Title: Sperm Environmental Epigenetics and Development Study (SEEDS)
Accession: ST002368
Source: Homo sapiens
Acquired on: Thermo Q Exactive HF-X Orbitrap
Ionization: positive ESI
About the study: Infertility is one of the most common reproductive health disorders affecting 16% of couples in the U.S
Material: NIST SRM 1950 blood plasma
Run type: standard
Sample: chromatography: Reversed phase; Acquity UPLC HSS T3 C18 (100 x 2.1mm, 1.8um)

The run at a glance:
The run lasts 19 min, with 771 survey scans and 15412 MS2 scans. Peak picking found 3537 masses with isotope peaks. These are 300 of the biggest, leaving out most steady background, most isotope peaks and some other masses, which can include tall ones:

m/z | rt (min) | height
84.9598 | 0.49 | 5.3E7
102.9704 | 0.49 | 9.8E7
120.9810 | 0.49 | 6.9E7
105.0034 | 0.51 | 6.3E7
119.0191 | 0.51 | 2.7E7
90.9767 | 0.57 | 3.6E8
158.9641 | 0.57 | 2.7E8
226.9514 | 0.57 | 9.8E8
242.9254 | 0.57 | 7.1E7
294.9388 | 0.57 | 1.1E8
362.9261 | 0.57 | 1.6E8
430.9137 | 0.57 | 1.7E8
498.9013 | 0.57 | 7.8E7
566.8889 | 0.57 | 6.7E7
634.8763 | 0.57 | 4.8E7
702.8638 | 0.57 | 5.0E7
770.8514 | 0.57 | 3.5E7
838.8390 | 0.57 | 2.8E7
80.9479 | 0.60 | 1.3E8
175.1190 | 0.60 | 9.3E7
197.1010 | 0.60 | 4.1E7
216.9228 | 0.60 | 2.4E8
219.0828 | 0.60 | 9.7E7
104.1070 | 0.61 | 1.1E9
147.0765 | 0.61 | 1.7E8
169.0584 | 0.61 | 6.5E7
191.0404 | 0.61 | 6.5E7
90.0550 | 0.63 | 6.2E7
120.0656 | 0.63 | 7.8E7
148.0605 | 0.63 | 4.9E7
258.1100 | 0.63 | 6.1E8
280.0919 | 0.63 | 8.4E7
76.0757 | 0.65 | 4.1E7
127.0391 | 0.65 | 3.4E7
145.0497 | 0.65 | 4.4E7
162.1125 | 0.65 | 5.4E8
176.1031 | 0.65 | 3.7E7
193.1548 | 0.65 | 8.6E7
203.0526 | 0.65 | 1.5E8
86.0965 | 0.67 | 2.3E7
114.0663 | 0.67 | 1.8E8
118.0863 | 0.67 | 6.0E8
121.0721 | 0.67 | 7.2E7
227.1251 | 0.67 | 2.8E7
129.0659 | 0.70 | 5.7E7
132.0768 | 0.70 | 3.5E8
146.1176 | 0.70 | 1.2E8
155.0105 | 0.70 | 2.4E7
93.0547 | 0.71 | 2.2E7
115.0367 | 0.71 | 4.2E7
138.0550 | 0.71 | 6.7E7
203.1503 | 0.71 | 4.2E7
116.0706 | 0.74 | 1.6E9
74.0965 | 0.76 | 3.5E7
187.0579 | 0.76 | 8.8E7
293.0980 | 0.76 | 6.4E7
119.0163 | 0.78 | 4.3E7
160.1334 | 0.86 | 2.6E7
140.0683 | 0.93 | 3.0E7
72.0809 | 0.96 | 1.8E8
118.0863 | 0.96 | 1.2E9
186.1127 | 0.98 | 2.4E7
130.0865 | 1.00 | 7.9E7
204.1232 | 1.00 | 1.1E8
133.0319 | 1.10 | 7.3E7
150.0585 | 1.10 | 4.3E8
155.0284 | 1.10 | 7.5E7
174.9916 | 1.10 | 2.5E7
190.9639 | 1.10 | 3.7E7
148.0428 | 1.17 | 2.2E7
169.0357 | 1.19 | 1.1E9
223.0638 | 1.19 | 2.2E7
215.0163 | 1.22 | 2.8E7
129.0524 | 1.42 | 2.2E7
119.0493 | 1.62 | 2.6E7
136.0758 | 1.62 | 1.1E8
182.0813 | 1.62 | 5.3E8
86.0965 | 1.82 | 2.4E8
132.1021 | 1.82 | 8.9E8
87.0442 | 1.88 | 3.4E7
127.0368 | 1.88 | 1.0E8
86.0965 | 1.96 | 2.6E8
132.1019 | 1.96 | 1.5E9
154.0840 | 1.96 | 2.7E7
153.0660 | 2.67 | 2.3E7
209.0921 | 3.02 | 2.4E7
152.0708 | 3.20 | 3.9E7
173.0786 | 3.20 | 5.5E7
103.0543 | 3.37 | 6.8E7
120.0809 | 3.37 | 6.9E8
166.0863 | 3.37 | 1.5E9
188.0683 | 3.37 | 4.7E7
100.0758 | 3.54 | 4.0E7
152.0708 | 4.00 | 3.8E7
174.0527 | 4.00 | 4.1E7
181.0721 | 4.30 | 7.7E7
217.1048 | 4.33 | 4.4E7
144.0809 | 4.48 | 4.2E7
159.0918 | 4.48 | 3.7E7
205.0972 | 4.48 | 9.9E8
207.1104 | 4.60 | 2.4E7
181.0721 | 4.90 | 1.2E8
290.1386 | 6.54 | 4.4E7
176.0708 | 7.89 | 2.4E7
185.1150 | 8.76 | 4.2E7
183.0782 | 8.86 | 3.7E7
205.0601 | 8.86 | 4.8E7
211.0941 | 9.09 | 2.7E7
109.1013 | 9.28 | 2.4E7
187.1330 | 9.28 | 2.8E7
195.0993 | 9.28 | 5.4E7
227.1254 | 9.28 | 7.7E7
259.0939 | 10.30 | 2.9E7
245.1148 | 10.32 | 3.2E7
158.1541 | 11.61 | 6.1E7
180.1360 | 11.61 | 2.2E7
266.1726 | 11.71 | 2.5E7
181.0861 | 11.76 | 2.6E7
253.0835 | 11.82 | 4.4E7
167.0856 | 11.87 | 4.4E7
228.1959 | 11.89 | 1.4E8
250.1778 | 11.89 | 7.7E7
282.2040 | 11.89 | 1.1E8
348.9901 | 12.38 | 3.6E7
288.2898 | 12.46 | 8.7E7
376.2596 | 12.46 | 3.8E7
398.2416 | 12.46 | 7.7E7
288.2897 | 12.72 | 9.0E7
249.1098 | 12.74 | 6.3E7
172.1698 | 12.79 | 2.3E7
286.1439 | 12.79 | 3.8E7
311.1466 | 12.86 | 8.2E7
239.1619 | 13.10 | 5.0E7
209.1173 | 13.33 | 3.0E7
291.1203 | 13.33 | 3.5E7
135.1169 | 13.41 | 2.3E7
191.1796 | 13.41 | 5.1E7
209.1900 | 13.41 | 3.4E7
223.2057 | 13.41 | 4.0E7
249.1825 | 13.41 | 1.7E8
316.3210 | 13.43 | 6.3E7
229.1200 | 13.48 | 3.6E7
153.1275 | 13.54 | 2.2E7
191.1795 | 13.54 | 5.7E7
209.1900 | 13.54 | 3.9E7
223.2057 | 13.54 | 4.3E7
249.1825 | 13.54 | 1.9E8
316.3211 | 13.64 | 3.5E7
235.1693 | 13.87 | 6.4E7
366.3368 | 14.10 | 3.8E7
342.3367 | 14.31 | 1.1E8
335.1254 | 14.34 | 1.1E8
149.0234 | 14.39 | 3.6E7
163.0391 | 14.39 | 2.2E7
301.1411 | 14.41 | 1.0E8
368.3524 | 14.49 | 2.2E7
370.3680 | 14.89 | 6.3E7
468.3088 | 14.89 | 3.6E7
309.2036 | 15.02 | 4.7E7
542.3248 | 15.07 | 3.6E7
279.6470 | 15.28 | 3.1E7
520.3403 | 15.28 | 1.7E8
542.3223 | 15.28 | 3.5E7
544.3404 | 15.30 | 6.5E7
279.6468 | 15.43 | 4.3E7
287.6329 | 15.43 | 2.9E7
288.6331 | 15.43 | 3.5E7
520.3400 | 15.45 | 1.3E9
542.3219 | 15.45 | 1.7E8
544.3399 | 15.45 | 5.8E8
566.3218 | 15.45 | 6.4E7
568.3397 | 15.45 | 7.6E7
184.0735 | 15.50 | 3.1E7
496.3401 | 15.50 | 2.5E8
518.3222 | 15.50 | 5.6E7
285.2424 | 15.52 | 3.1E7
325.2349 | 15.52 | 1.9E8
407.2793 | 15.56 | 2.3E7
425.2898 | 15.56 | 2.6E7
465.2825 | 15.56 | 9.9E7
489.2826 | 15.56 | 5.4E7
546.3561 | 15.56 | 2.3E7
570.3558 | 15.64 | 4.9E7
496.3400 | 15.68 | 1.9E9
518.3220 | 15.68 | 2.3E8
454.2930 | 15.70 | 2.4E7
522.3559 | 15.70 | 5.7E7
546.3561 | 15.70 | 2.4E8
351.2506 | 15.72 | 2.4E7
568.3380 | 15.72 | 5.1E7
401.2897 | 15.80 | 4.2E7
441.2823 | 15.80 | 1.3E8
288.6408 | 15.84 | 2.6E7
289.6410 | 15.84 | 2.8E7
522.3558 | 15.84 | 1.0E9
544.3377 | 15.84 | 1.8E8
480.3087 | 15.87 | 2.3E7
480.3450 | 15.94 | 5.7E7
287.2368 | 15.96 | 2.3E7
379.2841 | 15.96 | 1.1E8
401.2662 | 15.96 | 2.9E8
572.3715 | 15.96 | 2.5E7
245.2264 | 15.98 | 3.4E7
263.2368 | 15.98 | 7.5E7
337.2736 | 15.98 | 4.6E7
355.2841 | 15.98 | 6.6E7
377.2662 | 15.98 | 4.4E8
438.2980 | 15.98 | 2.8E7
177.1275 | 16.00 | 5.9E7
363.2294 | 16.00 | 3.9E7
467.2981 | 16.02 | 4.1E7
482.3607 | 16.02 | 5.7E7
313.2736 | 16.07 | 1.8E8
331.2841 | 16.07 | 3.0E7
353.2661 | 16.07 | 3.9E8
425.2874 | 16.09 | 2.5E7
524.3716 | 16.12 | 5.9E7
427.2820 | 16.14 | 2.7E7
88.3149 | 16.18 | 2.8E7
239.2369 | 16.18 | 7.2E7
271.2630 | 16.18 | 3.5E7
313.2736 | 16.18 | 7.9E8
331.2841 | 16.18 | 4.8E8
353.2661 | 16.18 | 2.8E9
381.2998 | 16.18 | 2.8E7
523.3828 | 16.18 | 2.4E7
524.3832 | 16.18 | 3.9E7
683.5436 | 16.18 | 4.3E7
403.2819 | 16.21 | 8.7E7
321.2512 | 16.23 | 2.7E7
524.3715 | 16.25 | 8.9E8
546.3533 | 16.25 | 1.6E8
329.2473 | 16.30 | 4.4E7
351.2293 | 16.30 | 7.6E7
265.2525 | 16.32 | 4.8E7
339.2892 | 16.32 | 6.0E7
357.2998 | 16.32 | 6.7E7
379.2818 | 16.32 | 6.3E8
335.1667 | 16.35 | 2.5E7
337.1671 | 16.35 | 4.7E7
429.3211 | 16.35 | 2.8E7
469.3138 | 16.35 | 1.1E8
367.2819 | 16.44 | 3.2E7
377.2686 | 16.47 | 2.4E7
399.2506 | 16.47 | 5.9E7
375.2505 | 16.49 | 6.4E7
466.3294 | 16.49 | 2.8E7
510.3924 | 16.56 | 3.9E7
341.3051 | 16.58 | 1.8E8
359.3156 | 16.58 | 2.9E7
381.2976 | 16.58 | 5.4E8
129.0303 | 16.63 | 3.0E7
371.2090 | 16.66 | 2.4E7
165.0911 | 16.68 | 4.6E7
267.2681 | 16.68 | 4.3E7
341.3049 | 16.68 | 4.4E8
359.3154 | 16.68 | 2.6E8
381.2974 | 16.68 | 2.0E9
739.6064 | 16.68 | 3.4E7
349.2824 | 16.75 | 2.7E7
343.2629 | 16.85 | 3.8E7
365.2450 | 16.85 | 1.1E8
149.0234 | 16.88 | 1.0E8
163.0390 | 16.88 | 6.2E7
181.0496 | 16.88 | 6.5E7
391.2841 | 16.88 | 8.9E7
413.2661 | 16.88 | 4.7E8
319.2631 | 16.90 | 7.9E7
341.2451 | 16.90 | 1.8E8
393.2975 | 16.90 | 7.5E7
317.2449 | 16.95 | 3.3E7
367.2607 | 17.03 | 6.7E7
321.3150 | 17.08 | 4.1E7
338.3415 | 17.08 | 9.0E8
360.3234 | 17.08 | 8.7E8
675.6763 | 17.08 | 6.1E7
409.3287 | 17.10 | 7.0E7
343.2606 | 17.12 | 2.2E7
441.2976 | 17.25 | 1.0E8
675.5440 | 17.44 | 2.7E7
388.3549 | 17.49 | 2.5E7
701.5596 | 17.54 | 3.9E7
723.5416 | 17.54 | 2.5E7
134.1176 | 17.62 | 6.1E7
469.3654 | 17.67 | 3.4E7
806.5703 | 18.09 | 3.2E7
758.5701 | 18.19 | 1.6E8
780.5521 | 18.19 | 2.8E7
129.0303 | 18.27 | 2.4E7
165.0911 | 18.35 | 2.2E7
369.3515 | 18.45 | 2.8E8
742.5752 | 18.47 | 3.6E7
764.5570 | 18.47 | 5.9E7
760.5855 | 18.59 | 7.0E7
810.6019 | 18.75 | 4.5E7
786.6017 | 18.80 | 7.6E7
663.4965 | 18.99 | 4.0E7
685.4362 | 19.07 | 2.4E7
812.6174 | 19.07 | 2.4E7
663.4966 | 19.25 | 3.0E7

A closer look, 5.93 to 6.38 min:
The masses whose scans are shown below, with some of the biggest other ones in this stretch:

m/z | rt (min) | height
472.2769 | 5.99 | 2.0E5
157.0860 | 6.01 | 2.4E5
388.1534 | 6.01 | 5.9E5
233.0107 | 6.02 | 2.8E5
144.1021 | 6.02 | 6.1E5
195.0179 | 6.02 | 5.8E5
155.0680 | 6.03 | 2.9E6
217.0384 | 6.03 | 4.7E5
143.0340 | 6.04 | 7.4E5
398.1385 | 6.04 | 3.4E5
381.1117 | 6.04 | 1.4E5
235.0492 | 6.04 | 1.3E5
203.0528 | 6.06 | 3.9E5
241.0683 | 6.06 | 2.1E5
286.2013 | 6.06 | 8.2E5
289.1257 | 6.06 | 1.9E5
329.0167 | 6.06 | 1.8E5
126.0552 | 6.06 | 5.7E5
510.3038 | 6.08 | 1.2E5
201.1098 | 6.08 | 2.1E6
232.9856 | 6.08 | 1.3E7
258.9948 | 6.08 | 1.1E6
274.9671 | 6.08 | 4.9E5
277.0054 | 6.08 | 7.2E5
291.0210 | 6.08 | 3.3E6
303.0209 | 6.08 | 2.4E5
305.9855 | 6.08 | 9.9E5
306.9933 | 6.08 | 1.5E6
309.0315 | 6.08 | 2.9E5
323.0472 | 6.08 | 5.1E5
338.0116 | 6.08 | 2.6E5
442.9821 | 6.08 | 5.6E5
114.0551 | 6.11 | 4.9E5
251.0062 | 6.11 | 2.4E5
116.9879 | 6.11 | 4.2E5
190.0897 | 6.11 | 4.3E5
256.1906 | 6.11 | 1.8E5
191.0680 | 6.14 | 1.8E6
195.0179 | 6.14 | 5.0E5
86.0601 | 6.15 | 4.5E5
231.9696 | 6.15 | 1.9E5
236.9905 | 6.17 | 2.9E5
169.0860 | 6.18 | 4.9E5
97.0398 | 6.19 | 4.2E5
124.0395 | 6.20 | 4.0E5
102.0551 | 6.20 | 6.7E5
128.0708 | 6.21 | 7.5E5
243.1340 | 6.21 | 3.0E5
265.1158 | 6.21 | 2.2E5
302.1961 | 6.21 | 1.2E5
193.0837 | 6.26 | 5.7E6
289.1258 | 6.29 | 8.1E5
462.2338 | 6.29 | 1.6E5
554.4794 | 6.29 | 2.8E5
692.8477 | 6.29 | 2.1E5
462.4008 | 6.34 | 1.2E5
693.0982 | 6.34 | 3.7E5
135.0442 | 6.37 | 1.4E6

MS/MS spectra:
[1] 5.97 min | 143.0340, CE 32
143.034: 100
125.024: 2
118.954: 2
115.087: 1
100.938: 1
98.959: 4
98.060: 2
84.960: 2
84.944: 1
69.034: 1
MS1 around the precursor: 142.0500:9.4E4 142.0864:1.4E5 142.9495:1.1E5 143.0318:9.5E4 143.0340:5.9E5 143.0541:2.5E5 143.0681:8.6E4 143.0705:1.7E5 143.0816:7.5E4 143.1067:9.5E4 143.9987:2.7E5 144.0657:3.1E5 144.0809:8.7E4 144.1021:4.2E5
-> Ion C6H7O4+, likely [M+H]+ of C6H6O4; structure open. The spectrum may be mixed.

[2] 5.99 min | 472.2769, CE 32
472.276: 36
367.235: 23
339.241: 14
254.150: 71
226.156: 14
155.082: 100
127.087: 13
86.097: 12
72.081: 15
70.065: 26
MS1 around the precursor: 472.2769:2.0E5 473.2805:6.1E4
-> Ion C21H38N5O7+, likely [M+H]+ of C21H37N5O7; structure open.
Annotated peaks: 472.276 precursor; 367.235 C18H31N4O4+ (loss of C3H7NO3); 254.150 C12H20N3O3+; 226.156 C11H20N3O2+; 155.082 C7H11N2O2+; 127.087 C6H11N2O+; 86.097 C5H12N+; 72.081 C4H10N+; 70.065 C4H8N+
Candidates for C21H37N5O7 [M+H]+, with the chance of each: 0.10 CCC(C)C(NC(=O)C(NC(=O)CNC(=O)C1CCCN1)C(C)C)C(=O)NC(CO)C(=O)O (in silico); 0.04 CC(C)CC(NC(=O)C(NC(=O)CNC(=O)C1CCCN1)C(C)C)C(=O)NC(CO)C(=O)O (in silico); 0.86 other

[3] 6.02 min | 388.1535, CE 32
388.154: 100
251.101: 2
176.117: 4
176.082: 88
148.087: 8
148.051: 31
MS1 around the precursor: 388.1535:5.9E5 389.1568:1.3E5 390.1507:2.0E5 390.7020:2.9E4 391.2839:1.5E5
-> Tentatively 4'-hydroxytrazodone, O=c1n(CCCN2CCN(c3ccc(O)c(Cl)c3)CC2)nc2ccccn12 (C19H22ClN5O2, [M+H]+). Likely class: Diazinanes.
Annotated peaks: 388.154 precursor; 176.082 C9H10N3O+; 148.087 C8H10N3+; 148.051 C7H6N3O+
Candidates for C19H22ClN5O2 [M+H]+, with the chance of each: 0.63 4'-hydroxytrazodone, O=c1n(CCCN2CCN(c3ccc(O)c(Cl)c3)CC2)nc2ccccn12; 0.04 O=c1n(CCC[N+]2([O-])CCN(c3cccc(Cl)c3)CC2)nc2ccccn12; 0.33 other

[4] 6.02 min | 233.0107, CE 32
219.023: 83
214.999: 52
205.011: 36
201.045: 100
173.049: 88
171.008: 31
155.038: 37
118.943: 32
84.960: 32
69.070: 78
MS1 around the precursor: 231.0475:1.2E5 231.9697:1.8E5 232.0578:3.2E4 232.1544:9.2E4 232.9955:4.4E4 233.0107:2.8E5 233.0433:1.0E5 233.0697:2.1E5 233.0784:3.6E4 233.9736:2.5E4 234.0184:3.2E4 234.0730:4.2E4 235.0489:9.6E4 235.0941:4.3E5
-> Formula: undetermined. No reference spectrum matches. The spectrum may be mixed.

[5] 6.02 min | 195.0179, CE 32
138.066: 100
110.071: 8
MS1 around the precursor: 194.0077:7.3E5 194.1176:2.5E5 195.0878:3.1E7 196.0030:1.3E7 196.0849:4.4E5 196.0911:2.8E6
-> Likely inorganic or metal-containing ion. A better scan would help confirm this. The spectrum may be mixed.

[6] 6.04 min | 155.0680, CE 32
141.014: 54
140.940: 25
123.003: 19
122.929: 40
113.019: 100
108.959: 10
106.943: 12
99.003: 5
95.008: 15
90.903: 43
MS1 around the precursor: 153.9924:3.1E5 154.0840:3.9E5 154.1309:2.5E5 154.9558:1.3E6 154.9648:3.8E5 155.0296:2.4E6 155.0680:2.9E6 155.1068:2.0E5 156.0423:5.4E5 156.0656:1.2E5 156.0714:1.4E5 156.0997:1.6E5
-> Best ion formula, uncertain: C6H12NaO3+. The call may need more than this one scan. Some main peaks are unassigned, so the spectrum may be mixed. The spectrum may be mixed.

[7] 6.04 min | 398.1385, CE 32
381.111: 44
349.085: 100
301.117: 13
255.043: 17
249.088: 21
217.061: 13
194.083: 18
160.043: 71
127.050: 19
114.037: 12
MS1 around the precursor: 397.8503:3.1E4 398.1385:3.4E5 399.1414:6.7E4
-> Composition C17H24N3O6S+; not identified further.
Annotated peaks: 381.111 C17H21N2O6S+ (loss of NH3); 349.085 C16H17N2O5S+; 255.043 C10H11N2O4S+ (loss of C7H13NO2); 217.061 C11H9N2O3+ (loss of C6H15NO3S); 160.043 C6H10NO2S+; 127.050 C5H7N2O2+; 114.037 C5H8NS+

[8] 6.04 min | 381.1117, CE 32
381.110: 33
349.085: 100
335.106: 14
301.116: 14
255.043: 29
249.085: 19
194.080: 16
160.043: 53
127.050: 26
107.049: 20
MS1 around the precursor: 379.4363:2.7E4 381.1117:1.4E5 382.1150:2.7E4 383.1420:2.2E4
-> Ion C17H21N2O6S+, likely [M+H]+ of C17H20N2O6S; structure open.
Annotated peaks: 381.110 precursor; 349.085 C16H17N2O5S+ (loss of CH4O); 335.106 C16H19N2O4S+ (loss of CH2O2); 255.043 C10H11N2O4S+ (loss of C7H10O2); 160.043 C6H10NO2S+; 127.050 C5H7N2O2+; 107.049 C7H7O+
Candidates for C17H20N2O6S [M+H]+, with the chance of each: 0.13 COC1(NC(=O)COc2ccccc2)C(=O)N2C(C(=O)O)C(C)(C)SC21; 0.87 other

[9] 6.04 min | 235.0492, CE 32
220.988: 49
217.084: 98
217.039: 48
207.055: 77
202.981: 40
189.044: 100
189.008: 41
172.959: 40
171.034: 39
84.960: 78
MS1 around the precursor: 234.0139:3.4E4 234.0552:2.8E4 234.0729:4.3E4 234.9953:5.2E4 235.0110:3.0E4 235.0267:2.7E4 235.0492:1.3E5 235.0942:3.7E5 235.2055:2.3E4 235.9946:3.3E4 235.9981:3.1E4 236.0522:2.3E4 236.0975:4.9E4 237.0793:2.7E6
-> Precursor loses H2O to 217.039, CO to 207.055, CH2O2 to 189.044, C2H6O to 189.008. Formula: undetermined. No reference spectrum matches. The spectrum may be mixed.

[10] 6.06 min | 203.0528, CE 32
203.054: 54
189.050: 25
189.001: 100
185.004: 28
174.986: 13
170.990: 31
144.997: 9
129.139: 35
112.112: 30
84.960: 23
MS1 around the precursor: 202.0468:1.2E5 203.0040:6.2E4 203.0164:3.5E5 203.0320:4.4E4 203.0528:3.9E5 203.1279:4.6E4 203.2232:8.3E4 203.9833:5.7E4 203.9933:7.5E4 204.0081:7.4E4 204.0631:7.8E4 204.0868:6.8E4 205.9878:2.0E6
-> Formula: undetermined. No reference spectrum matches. The spectrum may be mixed.

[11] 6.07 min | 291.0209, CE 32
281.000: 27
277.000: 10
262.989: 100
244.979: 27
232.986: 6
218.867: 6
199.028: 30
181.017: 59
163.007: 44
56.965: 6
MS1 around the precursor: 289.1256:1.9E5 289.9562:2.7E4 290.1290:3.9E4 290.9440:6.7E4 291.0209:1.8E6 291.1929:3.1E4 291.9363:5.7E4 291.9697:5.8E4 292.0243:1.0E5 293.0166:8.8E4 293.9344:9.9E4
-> Likely metal adduct ion.

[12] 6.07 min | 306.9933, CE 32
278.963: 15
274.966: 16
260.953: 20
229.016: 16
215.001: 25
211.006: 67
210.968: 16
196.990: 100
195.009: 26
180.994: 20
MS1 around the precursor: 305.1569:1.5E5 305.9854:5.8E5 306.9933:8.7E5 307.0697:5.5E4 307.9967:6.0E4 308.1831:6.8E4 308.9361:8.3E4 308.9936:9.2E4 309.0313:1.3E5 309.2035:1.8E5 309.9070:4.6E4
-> Precursor loses C2H4 to 278.963, CH4O to 274.966, C2H6O to 260.953. Formula: undetermined. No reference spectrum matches.

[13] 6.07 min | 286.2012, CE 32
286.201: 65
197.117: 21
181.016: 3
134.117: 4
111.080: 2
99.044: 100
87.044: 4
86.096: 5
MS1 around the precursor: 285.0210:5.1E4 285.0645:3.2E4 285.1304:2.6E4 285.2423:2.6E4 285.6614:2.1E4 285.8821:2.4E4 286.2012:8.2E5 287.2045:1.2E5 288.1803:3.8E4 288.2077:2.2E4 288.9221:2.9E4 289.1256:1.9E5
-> Composition C15H28NO4+; not identified further.
Annotated peaks: 286.201 precursor; 197.117 C11H17O3+ (loss of C4H11NO); 99.044 C5H7O2+ (loss of C10H21NO2); 87.044 C4H7O2+ (loss of C11H21NO2); 86.096 C5H12N+

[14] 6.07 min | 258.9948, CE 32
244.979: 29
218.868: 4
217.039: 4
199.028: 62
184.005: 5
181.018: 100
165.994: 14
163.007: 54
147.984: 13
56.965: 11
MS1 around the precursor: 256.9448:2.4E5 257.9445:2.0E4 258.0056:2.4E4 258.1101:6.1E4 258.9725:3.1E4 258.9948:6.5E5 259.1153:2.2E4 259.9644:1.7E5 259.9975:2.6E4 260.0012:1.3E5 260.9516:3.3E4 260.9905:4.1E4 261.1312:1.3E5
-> Likely metal adduct ion.

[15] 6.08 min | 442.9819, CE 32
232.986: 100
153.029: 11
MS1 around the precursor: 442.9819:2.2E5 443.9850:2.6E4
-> Likely inorganic or metal-containing ion.

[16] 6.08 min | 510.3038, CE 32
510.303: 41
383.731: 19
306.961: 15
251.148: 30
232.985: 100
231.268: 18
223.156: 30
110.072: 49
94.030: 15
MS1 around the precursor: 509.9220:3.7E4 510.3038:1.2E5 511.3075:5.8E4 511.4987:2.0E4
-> Best ion formula, uncertain: C23H40N7O6+. A better scan would help confirm this.

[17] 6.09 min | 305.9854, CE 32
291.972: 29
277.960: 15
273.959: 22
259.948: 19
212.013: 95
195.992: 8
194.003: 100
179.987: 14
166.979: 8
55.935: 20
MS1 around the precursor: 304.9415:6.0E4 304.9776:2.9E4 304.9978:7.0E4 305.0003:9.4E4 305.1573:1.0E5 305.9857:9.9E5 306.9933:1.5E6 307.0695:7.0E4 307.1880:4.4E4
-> Precursor loses CH4O to 273.959. Formula: undetermined. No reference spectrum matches.

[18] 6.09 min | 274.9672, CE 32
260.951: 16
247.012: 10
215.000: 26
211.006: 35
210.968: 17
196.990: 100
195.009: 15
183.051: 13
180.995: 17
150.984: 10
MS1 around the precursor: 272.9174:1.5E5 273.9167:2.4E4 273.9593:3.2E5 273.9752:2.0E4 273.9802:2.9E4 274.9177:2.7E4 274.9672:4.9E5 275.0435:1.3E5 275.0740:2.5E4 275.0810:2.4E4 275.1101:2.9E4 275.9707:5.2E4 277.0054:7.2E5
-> Precursor loses SO3 to 195.009. Formula: undetermined. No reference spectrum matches.

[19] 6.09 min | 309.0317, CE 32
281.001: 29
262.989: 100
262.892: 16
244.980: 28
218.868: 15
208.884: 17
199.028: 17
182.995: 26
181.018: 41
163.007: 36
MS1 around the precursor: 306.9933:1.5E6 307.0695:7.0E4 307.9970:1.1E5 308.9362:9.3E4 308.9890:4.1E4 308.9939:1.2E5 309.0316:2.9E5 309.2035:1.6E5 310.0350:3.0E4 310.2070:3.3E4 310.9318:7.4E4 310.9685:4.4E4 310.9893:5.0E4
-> Precursor loses C2H6O to 262.989. Formula: undetermined. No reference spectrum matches. The spectrum may be mixed.

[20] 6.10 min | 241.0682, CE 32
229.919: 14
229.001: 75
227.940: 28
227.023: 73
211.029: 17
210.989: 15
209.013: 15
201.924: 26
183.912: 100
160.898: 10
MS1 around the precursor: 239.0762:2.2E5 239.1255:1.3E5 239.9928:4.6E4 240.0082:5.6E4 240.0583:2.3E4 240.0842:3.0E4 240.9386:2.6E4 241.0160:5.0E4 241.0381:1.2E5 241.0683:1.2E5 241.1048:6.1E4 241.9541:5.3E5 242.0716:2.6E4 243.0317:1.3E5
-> Composition C9H14NaO6+; not identified further. Some main peaks are unassigned, so the spectrum may be mixed. The spectrum may be mixed.

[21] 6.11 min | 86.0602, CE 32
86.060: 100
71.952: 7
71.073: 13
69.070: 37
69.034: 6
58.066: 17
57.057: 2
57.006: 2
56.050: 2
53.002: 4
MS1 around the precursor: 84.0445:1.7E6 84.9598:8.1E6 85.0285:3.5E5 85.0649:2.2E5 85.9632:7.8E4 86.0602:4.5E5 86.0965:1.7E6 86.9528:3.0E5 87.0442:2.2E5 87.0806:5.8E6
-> Composition C4H8NO+; not identified further. May be an in-source fragment. The spectrum may be mixed.

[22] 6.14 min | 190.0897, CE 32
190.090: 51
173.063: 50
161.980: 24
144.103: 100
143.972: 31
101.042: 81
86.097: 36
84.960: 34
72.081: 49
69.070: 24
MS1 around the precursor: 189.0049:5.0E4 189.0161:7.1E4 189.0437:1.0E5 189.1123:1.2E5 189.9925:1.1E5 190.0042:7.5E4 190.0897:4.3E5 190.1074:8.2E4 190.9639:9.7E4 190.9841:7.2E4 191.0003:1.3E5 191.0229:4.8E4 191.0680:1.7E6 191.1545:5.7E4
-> Composition C8H16NO2S+; not identified further. Likely class: Carboxylic acids and derivatives.
Annotated peaks: 190.090 precursor; 173.063 C8H13O2S+ (loss of NH3); 144.103 C7H14NO2+ (loss of CH2S); 101.042 C5H9S+ (loss of C3H7NO2); 86.097 C5H12N+ (loss of C3H4O2S); 72.081 C4H10N+ (loss of C4H6O2S); 69.070 C5H9+ (loss of C3H7NO2S)

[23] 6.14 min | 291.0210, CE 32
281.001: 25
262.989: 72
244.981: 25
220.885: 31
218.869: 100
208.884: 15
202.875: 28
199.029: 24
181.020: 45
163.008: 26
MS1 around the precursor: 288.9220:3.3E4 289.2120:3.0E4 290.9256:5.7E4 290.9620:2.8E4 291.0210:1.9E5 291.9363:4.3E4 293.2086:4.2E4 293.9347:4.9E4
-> Likely metal adduct ion. A better scan would help confirm this.

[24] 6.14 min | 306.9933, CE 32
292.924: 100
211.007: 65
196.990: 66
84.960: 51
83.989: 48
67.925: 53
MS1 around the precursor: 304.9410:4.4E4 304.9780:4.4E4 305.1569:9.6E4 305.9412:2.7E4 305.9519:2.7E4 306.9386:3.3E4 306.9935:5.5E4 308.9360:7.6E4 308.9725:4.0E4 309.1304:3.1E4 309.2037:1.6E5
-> Likely iron adduct ion: FeC12H12N2O2Cl+. A better scan would help confirm this.

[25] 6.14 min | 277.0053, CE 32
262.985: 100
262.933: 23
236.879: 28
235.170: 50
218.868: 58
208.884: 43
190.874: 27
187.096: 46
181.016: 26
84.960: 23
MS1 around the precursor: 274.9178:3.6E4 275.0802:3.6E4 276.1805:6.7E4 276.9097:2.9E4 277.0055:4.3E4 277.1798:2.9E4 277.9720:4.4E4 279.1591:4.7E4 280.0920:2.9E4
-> Likely inorganic or metal-containing ion. The spectrum may be mixed.

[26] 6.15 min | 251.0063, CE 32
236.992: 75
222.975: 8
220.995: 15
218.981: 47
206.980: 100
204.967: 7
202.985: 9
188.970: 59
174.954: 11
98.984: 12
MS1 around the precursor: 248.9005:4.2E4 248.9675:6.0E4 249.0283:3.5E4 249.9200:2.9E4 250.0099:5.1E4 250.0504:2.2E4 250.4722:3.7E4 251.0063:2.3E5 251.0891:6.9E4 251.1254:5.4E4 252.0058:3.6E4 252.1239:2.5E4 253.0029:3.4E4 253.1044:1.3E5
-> Likely inorganic or metal-containing ion.

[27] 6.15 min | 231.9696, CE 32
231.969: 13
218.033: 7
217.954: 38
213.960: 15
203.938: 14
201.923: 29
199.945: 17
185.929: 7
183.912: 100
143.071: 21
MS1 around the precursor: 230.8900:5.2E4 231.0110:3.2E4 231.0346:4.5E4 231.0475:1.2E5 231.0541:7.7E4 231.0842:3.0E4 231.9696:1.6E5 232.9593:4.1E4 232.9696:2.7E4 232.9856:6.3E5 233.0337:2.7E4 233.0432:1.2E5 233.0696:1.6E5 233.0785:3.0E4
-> Likely inorganic or metal-containing ion.

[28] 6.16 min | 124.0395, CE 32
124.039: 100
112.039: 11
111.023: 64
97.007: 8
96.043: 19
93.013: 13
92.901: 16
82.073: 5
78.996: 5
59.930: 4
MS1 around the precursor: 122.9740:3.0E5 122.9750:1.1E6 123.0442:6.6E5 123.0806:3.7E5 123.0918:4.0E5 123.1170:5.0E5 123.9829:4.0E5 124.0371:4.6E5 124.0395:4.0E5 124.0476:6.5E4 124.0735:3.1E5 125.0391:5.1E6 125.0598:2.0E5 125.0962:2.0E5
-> Best ion formula, uncertain: C6H6NO2+. The call may need more than this one scan. The spectrum may be mixed.

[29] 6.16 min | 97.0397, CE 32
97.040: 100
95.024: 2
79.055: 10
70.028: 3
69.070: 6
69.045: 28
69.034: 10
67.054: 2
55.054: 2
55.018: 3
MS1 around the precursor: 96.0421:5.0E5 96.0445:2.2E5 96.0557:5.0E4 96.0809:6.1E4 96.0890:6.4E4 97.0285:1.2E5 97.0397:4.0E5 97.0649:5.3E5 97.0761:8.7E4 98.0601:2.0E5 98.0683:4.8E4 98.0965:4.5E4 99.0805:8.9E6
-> Ion C4H5N2O+, likely [M+H]+ of C4H4N2O; structure open.
Annotated peaks: 97.040 precursor; 70.028 C3H4NO+ (loss of HCN); 69.045 C3H5N2+ (loss of CO); 55.018 C3H3O+ (loss of CH2N2)
Candidates for C4H4N2O [M+H]+, with the chance of each: 0.46 1H-imidazole-5-carbaldehyde, O=Cc1cnc[nH]1; 0.54 other

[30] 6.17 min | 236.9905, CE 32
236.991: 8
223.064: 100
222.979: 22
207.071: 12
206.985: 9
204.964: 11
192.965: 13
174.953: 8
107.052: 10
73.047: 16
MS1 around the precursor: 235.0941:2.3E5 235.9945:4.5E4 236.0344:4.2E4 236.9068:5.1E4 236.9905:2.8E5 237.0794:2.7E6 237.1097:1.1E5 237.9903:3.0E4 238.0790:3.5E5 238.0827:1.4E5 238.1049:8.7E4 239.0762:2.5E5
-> Likely siloxane background ion. The spectrum may be mixed.

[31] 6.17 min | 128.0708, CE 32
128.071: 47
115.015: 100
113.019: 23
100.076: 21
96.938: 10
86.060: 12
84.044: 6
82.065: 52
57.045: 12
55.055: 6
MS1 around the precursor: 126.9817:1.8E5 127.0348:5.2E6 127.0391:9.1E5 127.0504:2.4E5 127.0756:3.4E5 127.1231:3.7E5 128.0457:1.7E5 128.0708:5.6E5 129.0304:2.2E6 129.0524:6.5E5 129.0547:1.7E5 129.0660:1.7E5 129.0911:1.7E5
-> Composition C6H10NO2+; not identified further. The spectrum may be mixed.

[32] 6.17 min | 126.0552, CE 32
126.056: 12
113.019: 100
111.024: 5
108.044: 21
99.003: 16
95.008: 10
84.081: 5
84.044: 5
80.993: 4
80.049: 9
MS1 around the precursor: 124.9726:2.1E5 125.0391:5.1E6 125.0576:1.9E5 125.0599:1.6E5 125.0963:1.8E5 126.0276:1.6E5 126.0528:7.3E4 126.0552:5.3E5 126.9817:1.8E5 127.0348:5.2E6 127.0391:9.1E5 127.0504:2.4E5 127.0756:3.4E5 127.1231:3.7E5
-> Best ion formula, uncertain: C6H8NO2+. Some main peaks are unassigned, so the spectrum may be mixed. The spectrum may be mixed.

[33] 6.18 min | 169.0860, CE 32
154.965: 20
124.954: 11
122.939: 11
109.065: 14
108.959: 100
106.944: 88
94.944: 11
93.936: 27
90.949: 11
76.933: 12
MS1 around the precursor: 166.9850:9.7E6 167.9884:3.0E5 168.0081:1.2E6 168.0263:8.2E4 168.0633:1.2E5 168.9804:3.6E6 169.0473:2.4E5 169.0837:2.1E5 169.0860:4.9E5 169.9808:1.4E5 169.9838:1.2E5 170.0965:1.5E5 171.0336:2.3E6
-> Best ion formula, uncertain: C9H13O3+. A better scan would help confirm this. Some main peaks are unassigned, so the spectrum may be mixed. The spectrum may be mixed.

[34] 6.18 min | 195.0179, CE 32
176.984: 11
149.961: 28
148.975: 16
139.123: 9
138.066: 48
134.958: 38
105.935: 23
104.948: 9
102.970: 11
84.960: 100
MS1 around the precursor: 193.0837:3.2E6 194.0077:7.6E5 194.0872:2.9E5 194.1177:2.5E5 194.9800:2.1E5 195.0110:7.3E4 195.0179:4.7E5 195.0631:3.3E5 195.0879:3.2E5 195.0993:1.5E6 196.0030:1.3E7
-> Likely inorganic or metal-containing ion. The spectrum may be mixed.

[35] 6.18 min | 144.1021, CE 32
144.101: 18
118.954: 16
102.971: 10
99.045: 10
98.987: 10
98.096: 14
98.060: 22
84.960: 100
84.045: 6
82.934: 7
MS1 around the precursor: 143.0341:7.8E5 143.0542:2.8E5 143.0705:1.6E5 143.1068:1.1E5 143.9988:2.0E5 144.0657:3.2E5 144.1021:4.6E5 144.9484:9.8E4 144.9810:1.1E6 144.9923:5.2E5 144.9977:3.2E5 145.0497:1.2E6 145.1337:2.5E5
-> Composition C7H14NO2+; not identified further. Some main peaks are unassigned, so the spectrum may be mixed. The spectrum may be mixed.

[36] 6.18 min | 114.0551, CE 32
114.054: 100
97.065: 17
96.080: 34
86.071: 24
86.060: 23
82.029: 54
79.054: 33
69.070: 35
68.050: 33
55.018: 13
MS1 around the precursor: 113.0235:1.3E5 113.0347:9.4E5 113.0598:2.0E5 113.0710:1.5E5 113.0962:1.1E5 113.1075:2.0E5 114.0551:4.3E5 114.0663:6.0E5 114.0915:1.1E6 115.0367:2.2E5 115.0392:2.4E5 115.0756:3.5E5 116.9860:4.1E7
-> Ion C5H8NO2+, likely [M+H]+ of C5H7NO2; structure open. The spectrum may be mixed.

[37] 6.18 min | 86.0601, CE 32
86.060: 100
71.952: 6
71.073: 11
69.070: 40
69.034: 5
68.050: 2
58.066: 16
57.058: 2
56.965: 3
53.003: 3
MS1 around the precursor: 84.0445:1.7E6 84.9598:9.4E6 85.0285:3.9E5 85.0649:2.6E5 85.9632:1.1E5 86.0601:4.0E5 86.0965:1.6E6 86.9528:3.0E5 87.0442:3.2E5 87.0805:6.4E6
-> Ion C4H8NO+, likely [M+H]+ of C4H7NO; structure open. The spectrum may be mixed.

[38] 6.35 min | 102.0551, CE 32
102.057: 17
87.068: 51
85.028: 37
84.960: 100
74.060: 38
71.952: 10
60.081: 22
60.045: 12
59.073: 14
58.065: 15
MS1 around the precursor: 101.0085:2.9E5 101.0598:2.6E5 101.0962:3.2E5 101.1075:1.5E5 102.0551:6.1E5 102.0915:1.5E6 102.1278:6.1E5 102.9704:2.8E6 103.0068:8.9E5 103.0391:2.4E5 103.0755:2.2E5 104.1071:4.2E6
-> Ion C4H8NO2+, likely [M+H]+ of C4H7NO2; structure open. The spectrum may be mixed.

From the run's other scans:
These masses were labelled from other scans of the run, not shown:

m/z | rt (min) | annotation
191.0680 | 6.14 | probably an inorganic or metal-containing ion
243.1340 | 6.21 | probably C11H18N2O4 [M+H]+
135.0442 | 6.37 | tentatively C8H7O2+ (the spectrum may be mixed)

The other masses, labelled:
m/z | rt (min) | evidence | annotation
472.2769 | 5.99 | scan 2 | probably C21H37N5O7 [M+H]+
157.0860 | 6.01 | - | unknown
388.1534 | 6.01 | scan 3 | tentatively 4'-hydroxytrazodone, C19H22ClN5O2 [M+H]+
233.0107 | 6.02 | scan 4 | unknown
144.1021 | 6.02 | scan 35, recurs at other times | probably C7H14NO2+ (the spectrum may be mixed) (perhaps background, or a peak's tail)
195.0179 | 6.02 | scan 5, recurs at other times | probably an inorganic or metal-containing ion (perhaps background, or a peak's tail)
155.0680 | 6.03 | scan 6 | tentatively C6H12NaO3+ (the spectrum may be mixed)
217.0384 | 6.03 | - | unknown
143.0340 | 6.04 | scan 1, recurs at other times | probably C6H6O4 [M+H]+ (the spectrum may be mixed) (perhaps background, or a peak's tail)
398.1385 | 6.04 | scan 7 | C17H24N3O6S+
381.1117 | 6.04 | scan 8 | probably C17H20N2O6S [M+H]+
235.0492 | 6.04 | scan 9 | unknown
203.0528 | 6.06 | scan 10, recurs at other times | unknown (perhaps background, or a peak's tail)
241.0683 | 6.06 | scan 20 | probably C9H14NaO6+ (the spectrum may be mixed)
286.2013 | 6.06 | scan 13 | C15H28NO4+
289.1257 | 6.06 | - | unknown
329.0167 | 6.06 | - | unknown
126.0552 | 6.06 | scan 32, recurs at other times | tentatively C6H8NO2+ (the spectrum may be mixed) (perhaps background, or a peak's tail)
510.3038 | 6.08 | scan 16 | tentatively C23H40N7O6+
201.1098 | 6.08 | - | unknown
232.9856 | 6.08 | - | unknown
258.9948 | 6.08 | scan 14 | probably a metal adduct ion
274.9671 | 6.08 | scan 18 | unknown
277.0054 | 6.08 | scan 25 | probably an inorganic or metal-containing ion
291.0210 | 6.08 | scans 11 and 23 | probably a metal adduct ion
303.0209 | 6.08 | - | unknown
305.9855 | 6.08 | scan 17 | unknown
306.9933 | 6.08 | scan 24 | probably an iron adduct ion
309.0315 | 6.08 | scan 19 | unknown
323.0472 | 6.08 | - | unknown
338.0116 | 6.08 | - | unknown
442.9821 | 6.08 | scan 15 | probably an inorganic or metal-containing ion
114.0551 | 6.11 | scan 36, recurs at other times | probably C5H7NO2 [M+H]+ (the spectrum may be mixed) (perhaps background, or a peak's tail)
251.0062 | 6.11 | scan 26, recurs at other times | probably an inorganic or metal-containing ion (perhaps background, or a peak's tail)
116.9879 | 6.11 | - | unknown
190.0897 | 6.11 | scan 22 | C8H16NO2S+
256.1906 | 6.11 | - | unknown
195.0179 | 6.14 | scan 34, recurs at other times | probably an inorganic or metal-containing ion (perhaps background, or a peak's tail)
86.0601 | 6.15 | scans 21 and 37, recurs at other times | probably C4H7NO [M+H]+ (the spectrum may be mixed) (perhaps background, or a peak's tail)
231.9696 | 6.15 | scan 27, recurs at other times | probably an inorganic or metal-containing ion (perhaps background, or a peak's tail)
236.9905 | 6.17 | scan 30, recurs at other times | probably a siloxane background ion (perhaps background, or a peak's tail)
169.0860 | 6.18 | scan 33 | tentatively C9H13O3+ (the spectrum may be mixed)
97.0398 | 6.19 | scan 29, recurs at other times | probably C4H4N2O [M+H]+ (perhaps background, or a peak's tail)
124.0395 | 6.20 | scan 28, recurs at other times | tentatively C6H6NO2+ (the spectrum may be mixed) (perhaps background, or a peak's tail)
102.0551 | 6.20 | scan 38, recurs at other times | probably C4H7NO2 [M+H]+ (the spectrum may be mixed) (perhaps background, or a peak's tail)
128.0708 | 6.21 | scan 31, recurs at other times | probably C6H10NO2+ (the spectrum may be mixed) (perhaps background, or a peak's tail)
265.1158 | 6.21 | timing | probably [M+Na]+ of the molecule that gives 243.1340 (C11H18N2O4)
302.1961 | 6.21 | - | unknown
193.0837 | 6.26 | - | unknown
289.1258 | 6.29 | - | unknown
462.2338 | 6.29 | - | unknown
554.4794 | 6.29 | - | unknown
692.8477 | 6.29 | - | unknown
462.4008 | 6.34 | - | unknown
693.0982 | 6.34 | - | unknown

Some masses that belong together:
- At 6.21 min, 2 masses probably come from one molecule, C11H18N2O4: 243.1340 [M+H]+ and 265.1158 [M+Na]+.